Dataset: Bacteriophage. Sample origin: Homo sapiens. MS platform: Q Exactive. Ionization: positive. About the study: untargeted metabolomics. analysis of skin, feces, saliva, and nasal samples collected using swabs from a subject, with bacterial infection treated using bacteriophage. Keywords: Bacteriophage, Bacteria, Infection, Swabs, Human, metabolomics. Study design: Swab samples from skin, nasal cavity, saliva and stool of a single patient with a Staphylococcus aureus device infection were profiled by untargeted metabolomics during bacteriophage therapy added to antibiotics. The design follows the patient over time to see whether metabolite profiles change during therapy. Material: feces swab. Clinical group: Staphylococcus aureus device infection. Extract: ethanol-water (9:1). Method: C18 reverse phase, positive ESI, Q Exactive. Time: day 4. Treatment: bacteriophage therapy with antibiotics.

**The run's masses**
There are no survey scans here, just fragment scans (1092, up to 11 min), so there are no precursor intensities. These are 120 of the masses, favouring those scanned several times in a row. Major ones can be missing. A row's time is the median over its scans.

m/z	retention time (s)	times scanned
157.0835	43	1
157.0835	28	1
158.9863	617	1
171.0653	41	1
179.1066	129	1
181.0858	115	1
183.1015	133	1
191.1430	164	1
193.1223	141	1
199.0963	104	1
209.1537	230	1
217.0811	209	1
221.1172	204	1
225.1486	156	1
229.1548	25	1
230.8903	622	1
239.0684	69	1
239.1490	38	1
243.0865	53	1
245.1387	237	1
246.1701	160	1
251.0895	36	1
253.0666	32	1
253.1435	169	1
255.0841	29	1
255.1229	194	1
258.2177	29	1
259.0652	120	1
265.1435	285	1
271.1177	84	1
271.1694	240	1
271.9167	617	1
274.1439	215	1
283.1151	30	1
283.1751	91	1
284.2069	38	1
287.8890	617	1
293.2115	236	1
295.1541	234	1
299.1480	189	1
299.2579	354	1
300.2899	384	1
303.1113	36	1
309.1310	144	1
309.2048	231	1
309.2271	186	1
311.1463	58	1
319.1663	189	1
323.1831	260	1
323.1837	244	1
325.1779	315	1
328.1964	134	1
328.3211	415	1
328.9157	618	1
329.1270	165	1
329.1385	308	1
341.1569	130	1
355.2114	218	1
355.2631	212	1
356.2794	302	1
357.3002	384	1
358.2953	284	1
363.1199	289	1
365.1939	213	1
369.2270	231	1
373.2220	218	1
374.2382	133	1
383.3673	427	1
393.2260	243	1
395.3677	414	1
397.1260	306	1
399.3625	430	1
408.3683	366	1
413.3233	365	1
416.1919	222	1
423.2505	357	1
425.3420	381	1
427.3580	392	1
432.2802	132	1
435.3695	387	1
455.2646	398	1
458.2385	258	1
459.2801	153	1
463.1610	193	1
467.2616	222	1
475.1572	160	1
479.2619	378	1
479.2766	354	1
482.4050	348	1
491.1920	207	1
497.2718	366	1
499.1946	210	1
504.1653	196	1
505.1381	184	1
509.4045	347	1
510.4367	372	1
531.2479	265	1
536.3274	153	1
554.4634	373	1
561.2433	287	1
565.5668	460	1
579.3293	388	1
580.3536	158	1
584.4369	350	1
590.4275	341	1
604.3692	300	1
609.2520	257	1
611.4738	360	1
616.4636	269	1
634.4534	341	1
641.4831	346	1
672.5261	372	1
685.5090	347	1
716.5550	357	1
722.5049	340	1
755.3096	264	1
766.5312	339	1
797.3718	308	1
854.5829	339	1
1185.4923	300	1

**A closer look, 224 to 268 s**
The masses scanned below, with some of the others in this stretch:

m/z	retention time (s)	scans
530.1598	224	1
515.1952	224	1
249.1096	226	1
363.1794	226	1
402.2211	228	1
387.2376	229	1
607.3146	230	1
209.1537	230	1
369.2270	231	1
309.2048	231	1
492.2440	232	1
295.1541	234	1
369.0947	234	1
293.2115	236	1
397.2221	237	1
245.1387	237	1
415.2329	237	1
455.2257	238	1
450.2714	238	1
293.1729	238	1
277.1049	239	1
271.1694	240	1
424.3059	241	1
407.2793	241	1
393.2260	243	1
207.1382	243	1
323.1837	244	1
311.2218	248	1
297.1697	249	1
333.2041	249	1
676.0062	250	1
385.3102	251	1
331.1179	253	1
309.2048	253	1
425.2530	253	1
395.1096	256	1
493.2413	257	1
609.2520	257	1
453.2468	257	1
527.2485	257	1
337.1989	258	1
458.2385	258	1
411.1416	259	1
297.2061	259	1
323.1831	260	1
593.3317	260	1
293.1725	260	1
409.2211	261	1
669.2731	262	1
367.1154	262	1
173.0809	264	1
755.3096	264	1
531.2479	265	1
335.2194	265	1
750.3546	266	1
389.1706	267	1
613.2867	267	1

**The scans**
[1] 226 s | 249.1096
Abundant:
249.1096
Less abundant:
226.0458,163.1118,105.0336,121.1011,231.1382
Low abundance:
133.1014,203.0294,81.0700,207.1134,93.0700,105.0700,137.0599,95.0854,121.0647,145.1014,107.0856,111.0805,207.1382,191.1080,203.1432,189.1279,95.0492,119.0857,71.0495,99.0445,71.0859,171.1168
Ion C12H18NaO4+, likely [M+Na]+ of C12H18O4; structure open. This scan alone may not settle the call.
Peak formulas, by exact mass: m/z 249.1096 precursor; m/z 163.1118 C11H15O+ (loss of CH3NaO3); m/z 145.1014 C11H13+; m/z 137.0599 C8H9O2+; m/z 133.1014 C10H13+; m/z 121.1011 C9H13+; m/z 121.0647 C8H9O+; m/z 119.0857 C9H11+; m/z 111.0805 C7H11O+; m/z 107.0856 C8H11+; m/z 105.0700 C8H9+; m/z 105.0336 C7H5O+; m/z 99.0445 C5H7O2+; m/z 95.0854 C7H11+; m/z 95.0492 C6H7O+; m/z 93.0700 C7H9+; m/z 81.0700 C6H9+; m/z 71.0859 C5H11+; m/z 71.0495 C4H7O+

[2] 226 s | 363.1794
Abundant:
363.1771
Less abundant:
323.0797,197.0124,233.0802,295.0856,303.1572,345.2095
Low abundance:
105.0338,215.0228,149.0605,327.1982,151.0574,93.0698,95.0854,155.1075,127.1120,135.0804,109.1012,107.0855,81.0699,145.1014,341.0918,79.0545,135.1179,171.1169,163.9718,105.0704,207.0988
Best ion formula, uncertain: C18H28NaO6+. Another ion of the same compound would help confirm this.

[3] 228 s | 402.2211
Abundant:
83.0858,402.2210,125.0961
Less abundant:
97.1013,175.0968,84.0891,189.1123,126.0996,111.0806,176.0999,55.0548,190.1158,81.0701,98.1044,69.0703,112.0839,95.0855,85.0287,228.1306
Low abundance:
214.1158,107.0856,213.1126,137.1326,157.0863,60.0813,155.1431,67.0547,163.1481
Fragments with one fitting formula: 163.1481 C12H19+, 157.0863 C8H13O3+, 155.1431 C10H19O+, 137.1326 C10H17+, 125.0961 C8H13O+, 111.0806 C7H11O+, 107.0856 C8H11+, 97.1013 C7H13+, 95.0855 C7H11+, 85.0287 C4H5O2+, 83.0858 C6H11+, 81.0701 C6H9+, 69.0703 C5H9+, 67.0547 C5H7+, 60.0813 C3H10N+, 55.0548 C4H7+. Commonly read as 85.0287 (the acylcarnitine marker), though other structures fit.

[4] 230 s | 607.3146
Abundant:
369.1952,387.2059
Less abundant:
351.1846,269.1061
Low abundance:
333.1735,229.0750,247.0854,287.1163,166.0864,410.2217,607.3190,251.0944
Best ion formula, uncertain: C33H43N4O7+. This scan alone may not settle the call.
Peak formulas, by exact mass: m/z 607.3190 precursor; m/z 410.2217 C27H28N3O+; m/z 387.2059 C25H27N2O2+; m/z 369.1952 C25H25N2O+; m/z 351.1846 C25H23N2+; m/z 333.1735 C22H23NO2+•; m/z 166.0864 C9H12NO2+

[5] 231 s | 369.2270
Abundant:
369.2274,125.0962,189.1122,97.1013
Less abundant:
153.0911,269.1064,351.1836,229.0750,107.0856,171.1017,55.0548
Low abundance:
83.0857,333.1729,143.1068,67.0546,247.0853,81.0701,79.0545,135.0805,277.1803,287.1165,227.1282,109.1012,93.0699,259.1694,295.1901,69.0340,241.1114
Ion C20H33O6+, likely [M+H]+ of C20H32O6; structure open. Another ion of the same compound would help confirm this.
Peak formulas, by exact mass: m/z 369.2274 precursor; m/z 295.1901 C17H27O4+ (loss of C3H6O2); m/z 277.1803 C17H25O3+ (loss of C3H8O3); m/z 259.1694 C17H23O2+; m/z 227.1282 C12H19O4+; m/z 189.1122 C9H17O4+; m/z 171.1017 C9H15O3+; m/z 153.0911 C9H13O2+; m/z 143.1068 C8H15O2+; m/z 135.0805 C9H11O+; m/z 125.0962 C8H13O+; m/z 109.1012 C8H13+; m/z 107.0856 C8H11+; m/z 97.1013 C7H13+; m/z 93.0699 C7H9+; m/z 83.0857 C6H11+; m/z 81.0701 C6H9+; m/z 79.0545 C6H7+; m/z 69.0340 C4H5O+; m/z 67.0546 C5H7+; m/z 55.0548 C4H7+

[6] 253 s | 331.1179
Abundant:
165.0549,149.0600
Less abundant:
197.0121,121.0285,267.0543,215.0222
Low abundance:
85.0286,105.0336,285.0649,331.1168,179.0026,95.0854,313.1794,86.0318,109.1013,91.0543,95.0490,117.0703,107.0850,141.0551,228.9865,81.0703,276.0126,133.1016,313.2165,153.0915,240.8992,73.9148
Ion C18H19O6+, likely [M+H]+ of C18H18O6; structure open.
Ranked candidates for C18H18O6 [M+H]+: O=C(OCCOCCOC(=O)c1ccc(O)cc1)c1ccccc1 (in silico) 0.09; O=C(OCCOCCOC(=O)c1ccccc1O)c1ccccc1 (in silico) 0.08; not listed 0.83
Peak formulas, by exact mass: m/z 331.1168 precursor; m/z 165.0549 C9H9O3+; m/z 149.0600 C9H9O2+; m/z 141.0551 C7H9O3+; m/z 121.0285 C7H5O2+; m/z 117.0703 C9H9+; m/z 109.1013 C8H13+; m/z 107.0850 C8H11+; m/z 105.0336 C7H5O+; m/z 95.0854 C7H11+; m/z 95.0490 C6H7O+; m/z 91.0543 C7H7+; m/z 85.0286 C4H5O2+; m/z 81.0703 C6H9+

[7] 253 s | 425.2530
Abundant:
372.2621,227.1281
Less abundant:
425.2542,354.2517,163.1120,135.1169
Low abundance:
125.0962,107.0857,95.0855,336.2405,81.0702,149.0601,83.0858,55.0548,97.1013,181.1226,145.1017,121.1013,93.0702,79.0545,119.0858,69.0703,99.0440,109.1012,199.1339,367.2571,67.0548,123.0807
Best ion formula, uncertain: C23H37O7+. This scan alone may not settle the call.
Peak formulas, by exact mass: m/z 425.2542 precursor; m/z 227.1281 C12H19O4+; m/z 199.1339 C11H19O3+; m/z 181.1226 C11H17O2+; m/z 163.1120 C11H15O+; m/z 149.0601 C9H9O2+; m/z 145.1017 C11H13+; m/z 135.1169 C10H15+; m/z 125.0962 C8H13O+; m/z 123.0807 C8H11O+; m/z 121.1013 C9H13+; m/z 119.0858 C9H11+; m/z 109.1012 C8H13+; m/z 107.0857 C8H11+; m/z 99.0440 C5H7O2+; m/z 97.1013 C7H13+; m/z 95.0855 C7H11+; m/z 93.0702 C7H9+; m/z 83.0858 C6H11+; m/z 81.0702 C6H9+; m/z 79.0545 C6H7+; m/z 69.0703 C5H9+; m/z 67.0548 C5H7+; m/z 55.0548 C4H7+

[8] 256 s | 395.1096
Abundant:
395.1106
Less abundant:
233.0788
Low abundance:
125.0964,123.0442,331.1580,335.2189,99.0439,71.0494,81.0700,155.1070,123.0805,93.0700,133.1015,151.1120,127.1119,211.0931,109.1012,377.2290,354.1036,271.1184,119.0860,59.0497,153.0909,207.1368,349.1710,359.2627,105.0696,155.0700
Ion C20H20NaO7+, likely [M+Na]+ of C20H20O7; structure open.
Peak formulas, by exact mass: m/z 395.1106 precursor; m/z 233.0788 C11H14NaO4+; m/z 155.1070 C9H15O2+; m/z 155.0700 C8H11O3+; m/z 153.0909 C9H13O2+; m/z 151.1120 C10H15O+; m/z 133.1015 C10H13+; m/z 127.1119 C8H15O+; m/z 125.0964 C8H13O+; m/z 123.0805 C8H11O+; m/z 123.0442 C7H7O2+; m/z 119.0860 C9H11+; m/z 109.1012 C8H13+; m/z 105.0696 C8H9+; m/z 99.0439 C5H7O2+; m/z 93.0700 C7H9+; m/z 81.0700 C6H9+; m/z 71.0494 C4H7O+; m/z 59.0497 C3H7O+

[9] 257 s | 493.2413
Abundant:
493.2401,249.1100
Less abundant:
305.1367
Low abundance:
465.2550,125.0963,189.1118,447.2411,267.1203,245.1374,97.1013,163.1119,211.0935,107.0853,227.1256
Ion C24H38NaO9+, likely [M+Na]+ of C24H38O9; structure open.
Peak formulas, by exact mass: m/z 493.2401 precursor; m/z 305.1367 C15H22NaO5+; m/z 267.1203 C12H20NaO5+; m/z 249.1100 C12H18NaO4+; m/z 189.1118 C9H17O4+; m/z 163.1119 C11H15O+; m/z 125.0963 C8H13O+; m/z 97.1013 C7H13+

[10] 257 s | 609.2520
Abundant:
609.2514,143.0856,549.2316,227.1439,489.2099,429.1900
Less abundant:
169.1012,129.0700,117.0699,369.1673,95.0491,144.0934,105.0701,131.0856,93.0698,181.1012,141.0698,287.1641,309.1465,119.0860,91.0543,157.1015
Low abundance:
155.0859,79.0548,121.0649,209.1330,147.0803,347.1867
Ion C28H42NaO13+, likely [M+Na]+ of C28H42O13; structure open.
Peak formulas, by exact mass: m/z 609.2514 precursor; m/z 549.2316 C26H38NaO11+ (loss of C2H4O2); m/z 489.2099 C24H34NaO9+; m/z 429.1900 C22H30NaO7+; m/z 369.1673 C20H26NaO5+; m/z 347.1867 C20H27O5+; m/z 309.1465 C18H22NaO3+; m/z 287.1641 C18H23O3+; m/z 227.1439 C16H19O+; m/z 209.1330 C16H17+; m/z 181.1012 C14H13+; m/z 169.1012 C13H13+; m/z 157.1015 C12H13+; m/z 155.0859 C12H11+; m/z 147.0803 C10H11O+; m/z 144.0934 C11H12+•; m/z 143.0856 C11H11+; m/z 141.0698 C11H9+; m/z 131.0856 C10H11+; m/z 129.0700 C10H9+; m/z 121.0649 C8H9O+; m/z 119.0860 C9H11+; m/z 117.0699 C9H9+; m/z 105.0701 C8H9+; m/z 95.0491 C6H7O+; m/z 93.0698 C7H9+; m/z 91.0543 C7H7+; m/z 79.0548 C6H7+

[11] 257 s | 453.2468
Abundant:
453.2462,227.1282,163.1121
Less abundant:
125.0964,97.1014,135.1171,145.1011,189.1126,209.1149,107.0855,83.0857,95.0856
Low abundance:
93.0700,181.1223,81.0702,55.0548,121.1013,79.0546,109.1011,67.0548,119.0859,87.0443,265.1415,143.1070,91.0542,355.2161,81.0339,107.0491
The ion at 227.1282 would be the monomer if this is a proton-bound dimer. Tentative formulas, best first: C24H37O8+, score 0.16. Fragments with one fitting formula: 163.1121 C11H15O+, 145.1011 C11H13+, 143.1070 C8H15O2+, 135.1171 C10H15+, 125.0964 C8H13O+, 121.1013 C9H13+, 119.0859 C9H11+, 109.1011 C8H13+, 107.0855 C8H11+, 107.0491 C7H7O+, 97.1014 C7H13+, 95.0856 C7H11+, 93.0700 C7H9+, 91.0542 C7H7+, 87.0443 C4H7O2+, 83.0857 C6H11+, 81.0702 C6H9+, 81.0339 C5H5O+, 79.0546 C6H7+, 67.0548 C5H7+, 55.0548 C4H7+.

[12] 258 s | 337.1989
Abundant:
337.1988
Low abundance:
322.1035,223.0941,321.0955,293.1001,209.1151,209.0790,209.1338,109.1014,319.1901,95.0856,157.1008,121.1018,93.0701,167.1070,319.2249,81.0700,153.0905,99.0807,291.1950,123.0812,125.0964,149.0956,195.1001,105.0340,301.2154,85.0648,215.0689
Best ion formula, uncertain: C17H30NaO5+.
Peak formulas, by exact mass: m/z 337.1988 precursor; m/z 223.0941 C10H16NaO4+; m/z 209.1151 C10H18NaO3+; m/z 209.0790 C9H14NaO4+; m/z 195.1001 C9H16NaO3+; m/z 167.1070 C10H15O2+; m/z 157.1008 C12H13+; m/z 153.0905 C9H13O2+; m/z 149.0956 C10H13O+; m/z 125.0964 C8H13O+; m/z 123.0812 C8H11O+; m/z 121.1018 C9H13+; m/z 109.1014 C8H13+; m/z 105.0340 C7H5O+; m/z 99.0807 C6H11O+; m/z 95.0856 C7H11+; m/z 93.0701 C7H9+; m/z 85.0648 C5H9O+; m/z 81.0700 C6H9+

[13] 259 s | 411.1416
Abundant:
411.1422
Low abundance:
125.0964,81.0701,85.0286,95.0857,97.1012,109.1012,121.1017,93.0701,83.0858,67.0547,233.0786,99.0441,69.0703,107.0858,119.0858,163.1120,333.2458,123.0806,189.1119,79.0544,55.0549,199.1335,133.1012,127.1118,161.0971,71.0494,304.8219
Best ion formula, uncertain: C21H24NaO7+. This scan alone may not settle the call.
Peak formulas, by exact mass: m/z 411.1422 precursor; m/z 233.0786 C11H14NaO4+; m/z 199.1335 C11H19O3+; m/z 189.1119 C9H17O4+; m/z 163.1120 C11H15O+; m/z 161.0971 C11H13O+; m/z 133.1012 C10H13+; m/z 127.1118 C8H15O+; m/z 125.0964 C8H13O+; m/z 123.0806 C8H11O+; m/z 121.1017 C9H13+; m/z 119.0858 C9H11+; m/z 109.1012 C8H13+; m/z 107.0858 C8H11+; m/z 99.0441 C5H7O2+; m/z 97.1012 C7H13+; m/z 95.0857 C7H11+; m/z 93.0701 C7H9+; m/z 85.0286 C4H5O2+; m/z 83.0858 C6H11+; m/z 81.0701 C6H9+; m/z 79.0544 C6H7+; m/z 71.0494 C4H7O+; m/z 69.0703 C5H9+; m/z 67.0547 C5H7+; m/z 55.0549 C4H7+

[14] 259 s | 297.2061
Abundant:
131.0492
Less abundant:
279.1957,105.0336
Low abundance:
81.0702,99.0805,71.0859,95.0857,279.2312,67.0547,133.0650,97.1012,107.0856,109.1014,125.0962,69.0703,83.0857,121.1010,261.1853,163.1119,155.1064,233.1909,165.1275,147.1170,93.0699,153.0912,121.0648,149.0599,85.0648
Best ion formula, uncertain: C17H29O4+.
Peak formulas, by exact mass: m/z 279.1957 C17H27O3+ (loss of H2O); m/z 261.1853 C17H25O2+ (loss of 2 H2O); m/z 233.1909 C16H25O+ (loss of CH2O2 + H2O); m/z 165.1275 C11H17O+; m/z 163.1119 C11H15O+; m/z 155.1064 C9H15O2+; m/z 153.0912 C9H13O2+; m/z 149.0599 C9H9O2+; m/z 147.1170 C11H15+; m/z 133.0650 C9H9O+; m/z 131.0492 C9H7O+; m/z 125.0962 C8H13O+; m/z 121.1010 C9H13+; m/z 121.0648 C8H9O+; m/z 109.1014 C8H13+; m/z 107.0856 C8H11+; m/z 105.0336 C7H5O+; m/z 99.0805 C6H11O+; m/z 97.1012 C7H13+; m/z 95.0857 C7H11+; m/z 93.0699 C7H9+; m/z 85.0648 C5H9O+; m/z 83.0857 C6H11+; m/z 81.0702 C6H9+; m/z 71.0859 C5H11+; m/z 69.0703 C5H9+; m/z 67.0547 C5H7+

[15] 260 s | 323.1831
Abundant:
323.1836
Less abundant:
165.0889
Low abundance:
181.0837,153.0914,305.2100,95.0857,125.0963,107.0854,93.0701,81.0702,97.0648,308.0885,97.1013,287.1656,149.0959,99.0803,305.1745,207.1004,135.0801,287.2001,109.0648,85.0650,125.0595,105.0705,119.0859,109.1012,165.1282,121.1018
Fragments with one fitting formula: 153.0914 C9H13O2+, 135.0801 C9H11O+, 125.0963 C8H13O+, 125.0595 C7H9O2+, 119.0859 C9H11+, 109.1012 C8H13+, 109.0648 C7H9O+, 107.0854 C8H11+, 105.0705 C8H9+, 99.0803 C6H11O+, 97.1013 C7H13+, 97.0648 C6H9O+, 95.0857 C7H11+, 93.0701 C7H9+, 85.0650 C5H9O+, 81.0702 C6H9+.

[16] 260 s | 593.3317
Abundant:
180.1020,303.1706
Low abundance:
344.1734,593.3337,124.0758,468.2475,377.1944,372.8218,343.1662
Tentatively Urobilinogen, CCC1=C(C)C(Cc2[nH]c(Cc3[nH]c(CC4NC(=O)C(C)=C4CC)c(C)c3CCC(=O)O)c(CCC(=O)O)c2C)NC1=O (C33H44N4O6, [M+H]+).
Ranked candidates for C33H44N4O6 [M+H]+: Urobilinogen, CCC1=C(C)C(Cc2[nH]c(Cc3[nH]c(CC4NC(=O)C(C)=C4CC)c(C)c3CCC(=O)O)c(CCC(=O)O)c2C)NC1=O 0.70; CCC1=C(C)C(Cc2[nH]c(Cc3[nH]c(CC4NC(=O)C(CC)=C4C)c(C)c3CCC(=O)O)c(CCC(=O)O)c2C)NC1=O 0.06; not listed 0.24
Peak formulas, by exact mass: m/z 593.3337 precursor; m/z 344.1734 C19H24N2O4+•; m/z 303.1706 C17H23N2O3+; m/z 180.1020 C10H14NO2+; m/z 124.0758 C7H10NO+

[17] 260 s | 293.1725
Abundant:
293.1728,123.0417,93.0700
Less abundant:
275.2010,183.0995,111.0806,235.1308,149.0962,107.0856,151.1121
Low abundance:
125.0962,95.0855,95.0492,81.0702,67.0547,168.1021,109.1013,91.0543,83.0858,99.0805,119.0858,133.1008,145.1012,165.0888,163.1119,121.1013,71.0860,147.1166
Ion C15H26NaO4+, likely [M+Na]+ of C15H26O4; structure open. This scan alone may not settle the call.
Peak formulas, by exact mass: m/z 293.1728 precursor; m/z 235.1308 C12H20NaO3+ (loss of C3H6O); m/z 183.0995 C8H16NaO3+; m/z 165.0888 C8H14NaO2+; m/z 163.1119 C11H15O+; m/z 151.1121 C10H15O+; m/z 149.0962 C10H13O+; m/z 147.1166 C11H15+; m/z 145.1012 C11H13+; m/z 133.1008 C10H13+; m/z 125.0962 C8H13O+; m/z 123.0417 C5H8NaO2+; m/z 121.1013 C9H13+; m/z 119.0858 C9H11+; m/z 111.0806 C7H11O+; m/z 109.1013 C8H13+; m/z 107.0856 C8H11+; m/z 99.0805 C6H11O+; m/z 95.0855 C7H11+; m/z 95.0492 C6H7O+; m/z 93.0700 C7H9+; m/z 91.0543 C7H7+; m/z 83.0858 C6H11+; m/z 81.0702 C6H9+; m/z 71.0860 C5H11+; m/z 67.0547 C5H7+

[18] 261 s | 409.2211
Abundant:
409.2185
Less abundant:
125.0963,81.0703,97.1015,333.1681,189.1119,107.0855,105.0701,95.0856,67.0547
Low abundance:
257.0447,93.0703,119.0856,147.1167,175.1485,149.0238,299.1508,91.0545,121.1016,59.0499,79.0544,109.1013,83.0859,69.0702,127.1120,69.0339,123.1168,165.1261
Tentative formulas, best first: C22H33O7+, score 0.16. Fragments with one fitting formula: 147.1167 C11H15+, 127.1120 C8H15O+, 125.0963 C8H13O+, 123.1168 C9H15+, 121.1016 C9H13+, 119.0856 C9H11+, 109.1013 C8H13+, 107.0855 C8H11+, 105.0701 C8H9+, 97.1015 C7H13+, 95.0856 C7H11+, 93.0703 C7H9+, 91.0545 C7H7+, 83.0859 C6H11+, 81.0703 C6H9+, 79.0544 C6H7+, 69.0702 C5H9+, 69.0339 C4H5O+, 67.0547 C5H7+. Commonly read as 91.0545 (benzyl or tropylium), though other structures fit.

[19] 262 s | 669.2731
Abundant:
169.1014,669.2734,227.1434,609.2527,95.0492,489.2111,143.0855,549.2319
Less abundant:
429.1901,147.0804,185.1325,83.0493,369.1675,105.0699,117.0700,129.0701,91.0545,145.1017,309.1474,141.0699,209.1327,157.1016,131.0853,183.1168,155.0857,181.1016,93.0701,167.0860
Tentative formulas, best first: C25H50O18P+, score 0.28; C30H46NaO15+, score 0.14. Precursor loses C2H4O2 to 609.2527, C6H12O6 to 489.2111. Fragments with one fitting formula: 169.1014 C13H13+, 167.0860 C13H11+, 157.1016 C12H13+, 155.0857 C12H11+, 145.1017 C11H13+, 143.0855 C11H11+, 141.0699 C11H9+, 131.0853 C10H11+, 129.0701 C10H9+, 117.0700 C9H9+, 105.0699 C8H9+, 95.0492 C6H7O+, 93.0701 C7H9+, 91.0545 C7H7+, 83.0493 C5H7O+. Commonly read as 91.0545 (benzyl or tropylium), though other structures fit.

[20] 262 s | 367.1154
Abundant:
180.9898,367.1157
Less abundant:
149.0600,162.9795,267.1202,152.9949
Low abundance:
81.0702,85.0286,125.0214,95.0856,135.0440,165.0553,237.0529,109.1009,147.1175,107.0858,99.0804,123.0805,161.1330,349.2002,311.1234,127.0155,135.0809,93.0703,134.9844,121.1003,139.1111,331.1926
Tentative formulas, best first: C14H24O9P+, score 0.88. Assuming C14H24O9P+: fragment formulas: 237.0529 C8H14O6P+, 180.9898 C4H6O6P+, 165.0553 C9H9O3+, 162.9795 C4H4O5P+, 161.1330 C12H17+, 152.9949 C3H6O5P+, 149.0600 C9H9O2+, 147.1175 C11H15+, 139.1111 C9H15O+, 135.0809 C9H11O+, 135.0440 C8H7O2+, 134.9844 C3H4O4P+, 127.0155 C2H8O4P+, 123.0805 C8H11O+, 121.1003 C9H13+, 109.1009 C8H13+, 107.0858 C8H11+, 99.0804 C6H11O+, 95.0856 C7H11+, 93.0703 C7H9+, 85.0286 C4H5O2+, 81.0702 C6H9+.

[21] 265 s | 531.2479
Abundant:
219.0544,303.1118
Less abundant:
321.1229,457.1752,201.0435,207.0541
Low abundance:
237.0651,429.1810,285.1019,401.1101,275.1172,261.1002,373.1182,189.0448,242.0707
Tentative formulas, best first: C23H39N4O8S+, score 0.10.

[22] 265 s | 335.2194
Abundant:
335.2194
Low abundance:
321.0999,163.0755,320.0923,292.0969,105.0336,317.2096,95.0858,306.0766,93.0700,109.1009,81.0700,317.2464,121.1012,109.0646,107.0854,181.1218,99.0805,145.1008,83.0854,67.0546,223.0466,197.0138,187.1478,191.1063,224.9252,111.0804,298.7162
Best ion formula, uncertain: C18H32NaO4+. This scan alone may not settle the call.

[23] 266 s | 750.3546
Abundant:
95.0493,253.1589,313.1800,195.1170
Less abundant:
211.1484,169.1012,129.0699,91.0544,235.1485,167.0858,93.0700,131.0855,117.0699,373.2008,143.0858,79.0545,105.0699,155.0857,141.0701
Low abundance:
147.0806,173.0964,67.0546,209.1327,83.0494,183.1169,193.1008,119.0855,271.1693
Ion C34H56NO17+, likely [M+NH4]+ of C34H52O17; structure open.
Peak formulas, by exact mass: m/z 373.2008 C22H29O5+; m/z 313.1800 C20H25O3+; m/z 271.1693 C18H23O2+; m/z 253.1589 C18H21O+; m/z 235.1485 C18H19+; m/z 211.1484 C16H19+; m/z 209.1327 C16H17+; m/z 195.1170 C15H15+; m/z 193.1008 C15H13+; m/z 183.1169 C14H15+; m/z 173.0964 C12H13O+; m/z 169.1012 C13H13+; m/z 167.0858 C13H11+; m/z 155.0857 C12H11+; m/z 147.0806 C10H11O+; m/z 143.0858 C11H11+; m/z 141.0701 C11H9+; m/z 131.0855 C10H11+; m/z 129.0699 C10H9+; m/z 119.0855 C9H11+; m/z 117.0699 C9H9+; m/z 105.0699 C8H9+; m/z 95.0493 C6H7O+; m/z 93.0700 C7H9+; m/z 91.0544 C7H7+; m/z 83.0494 C5H7O+; m/z 79.0545 C6H7+; m/z 67.0546 C5H7+

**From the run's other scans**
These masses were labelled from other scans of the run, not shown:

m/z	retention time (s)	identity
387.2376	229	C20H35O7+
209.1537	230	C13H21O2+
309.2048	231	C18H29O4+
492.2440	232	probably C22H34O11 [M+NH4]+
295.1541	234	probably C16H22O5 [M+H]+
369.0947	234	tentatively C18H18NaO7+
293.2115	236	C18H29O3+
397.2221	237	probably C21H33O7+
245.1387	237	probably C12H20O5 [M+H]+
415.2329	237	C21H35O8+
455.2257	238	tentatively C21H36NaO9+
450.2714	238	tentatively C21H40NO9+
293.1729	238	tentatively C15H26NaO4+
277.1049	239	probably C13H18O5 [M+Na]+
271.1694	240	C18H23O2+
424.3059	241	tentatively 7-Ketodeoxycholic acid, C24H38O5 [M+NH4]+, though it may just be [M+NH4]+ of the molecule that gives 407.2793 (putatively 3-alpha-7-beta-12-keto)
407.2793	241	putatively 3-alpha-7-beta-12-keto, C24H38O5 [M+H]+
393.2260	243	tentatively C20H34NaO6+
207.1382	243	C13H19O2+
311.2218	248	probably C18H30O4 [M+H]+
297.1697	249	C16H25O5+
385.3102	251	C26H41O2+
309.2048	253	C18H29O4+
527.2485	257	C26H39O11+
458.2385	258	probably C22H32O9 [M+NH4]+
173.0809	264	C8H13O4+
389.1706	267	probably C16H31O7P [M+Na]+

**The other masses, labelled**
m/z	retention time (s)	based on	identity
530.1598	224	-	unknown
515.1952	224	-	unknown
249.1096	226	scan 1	probably C12H18O4 [M+Na]+
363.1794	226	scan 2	tentatively C18H28NaO6+
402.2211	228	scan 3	unknown
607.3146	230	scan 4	tentatively C33H43N4O7+
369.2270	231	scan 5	probably C20H32O6 [M+H]+
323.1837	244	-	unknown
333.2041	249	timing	probably [M+Na]+ of the molecule that gives 311.2218 (C18H30O4)
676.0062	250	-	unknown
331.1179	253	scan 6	probably C18H18O6 [M+H]+
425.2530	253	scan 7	tentatively C23H37O7+
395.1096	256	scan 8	probably C20H20O7 [M+Na]+
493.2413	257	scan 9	probably C24H38O9 [M+Na]+
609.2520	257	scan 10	probably C28H42O13 [M+Na]+
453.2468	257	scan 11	unknown
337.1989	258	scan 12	tentatively C17H30NaO5+
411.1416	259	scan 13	tentatively C21H24NaO7+
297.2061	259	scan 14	tentatively C17H29O4+
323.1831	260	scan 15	unknown
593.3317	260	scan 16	tentatively Urobilinogen, C33H44N4O6 [M+H]+
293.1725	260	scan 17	probably C15H26O4 [M+Na]+
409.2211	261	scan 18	unknown
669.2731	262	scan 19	unknown
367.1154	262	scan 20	unknown
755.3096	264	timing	probably [M+Na]+ of the molecule that gives 750.3546 (C34H52O17)
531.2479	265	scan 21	unknown
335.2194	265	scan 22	tentatively C18H32NaO4+
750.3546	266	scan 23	probably C34H52O17 [M+NH4]+
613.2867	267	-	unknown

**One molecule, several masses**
- At 248 s, 2 masses probably come from one molecule, C18H30O4: 311.2218 [M+H]+ and 333.2041 [M+Na]+.
- At 266 s, 2 masses probably come from one molecule, C34H52O17: 750.3546 [M+NH4]+ and 755.3096 [M+Na]+.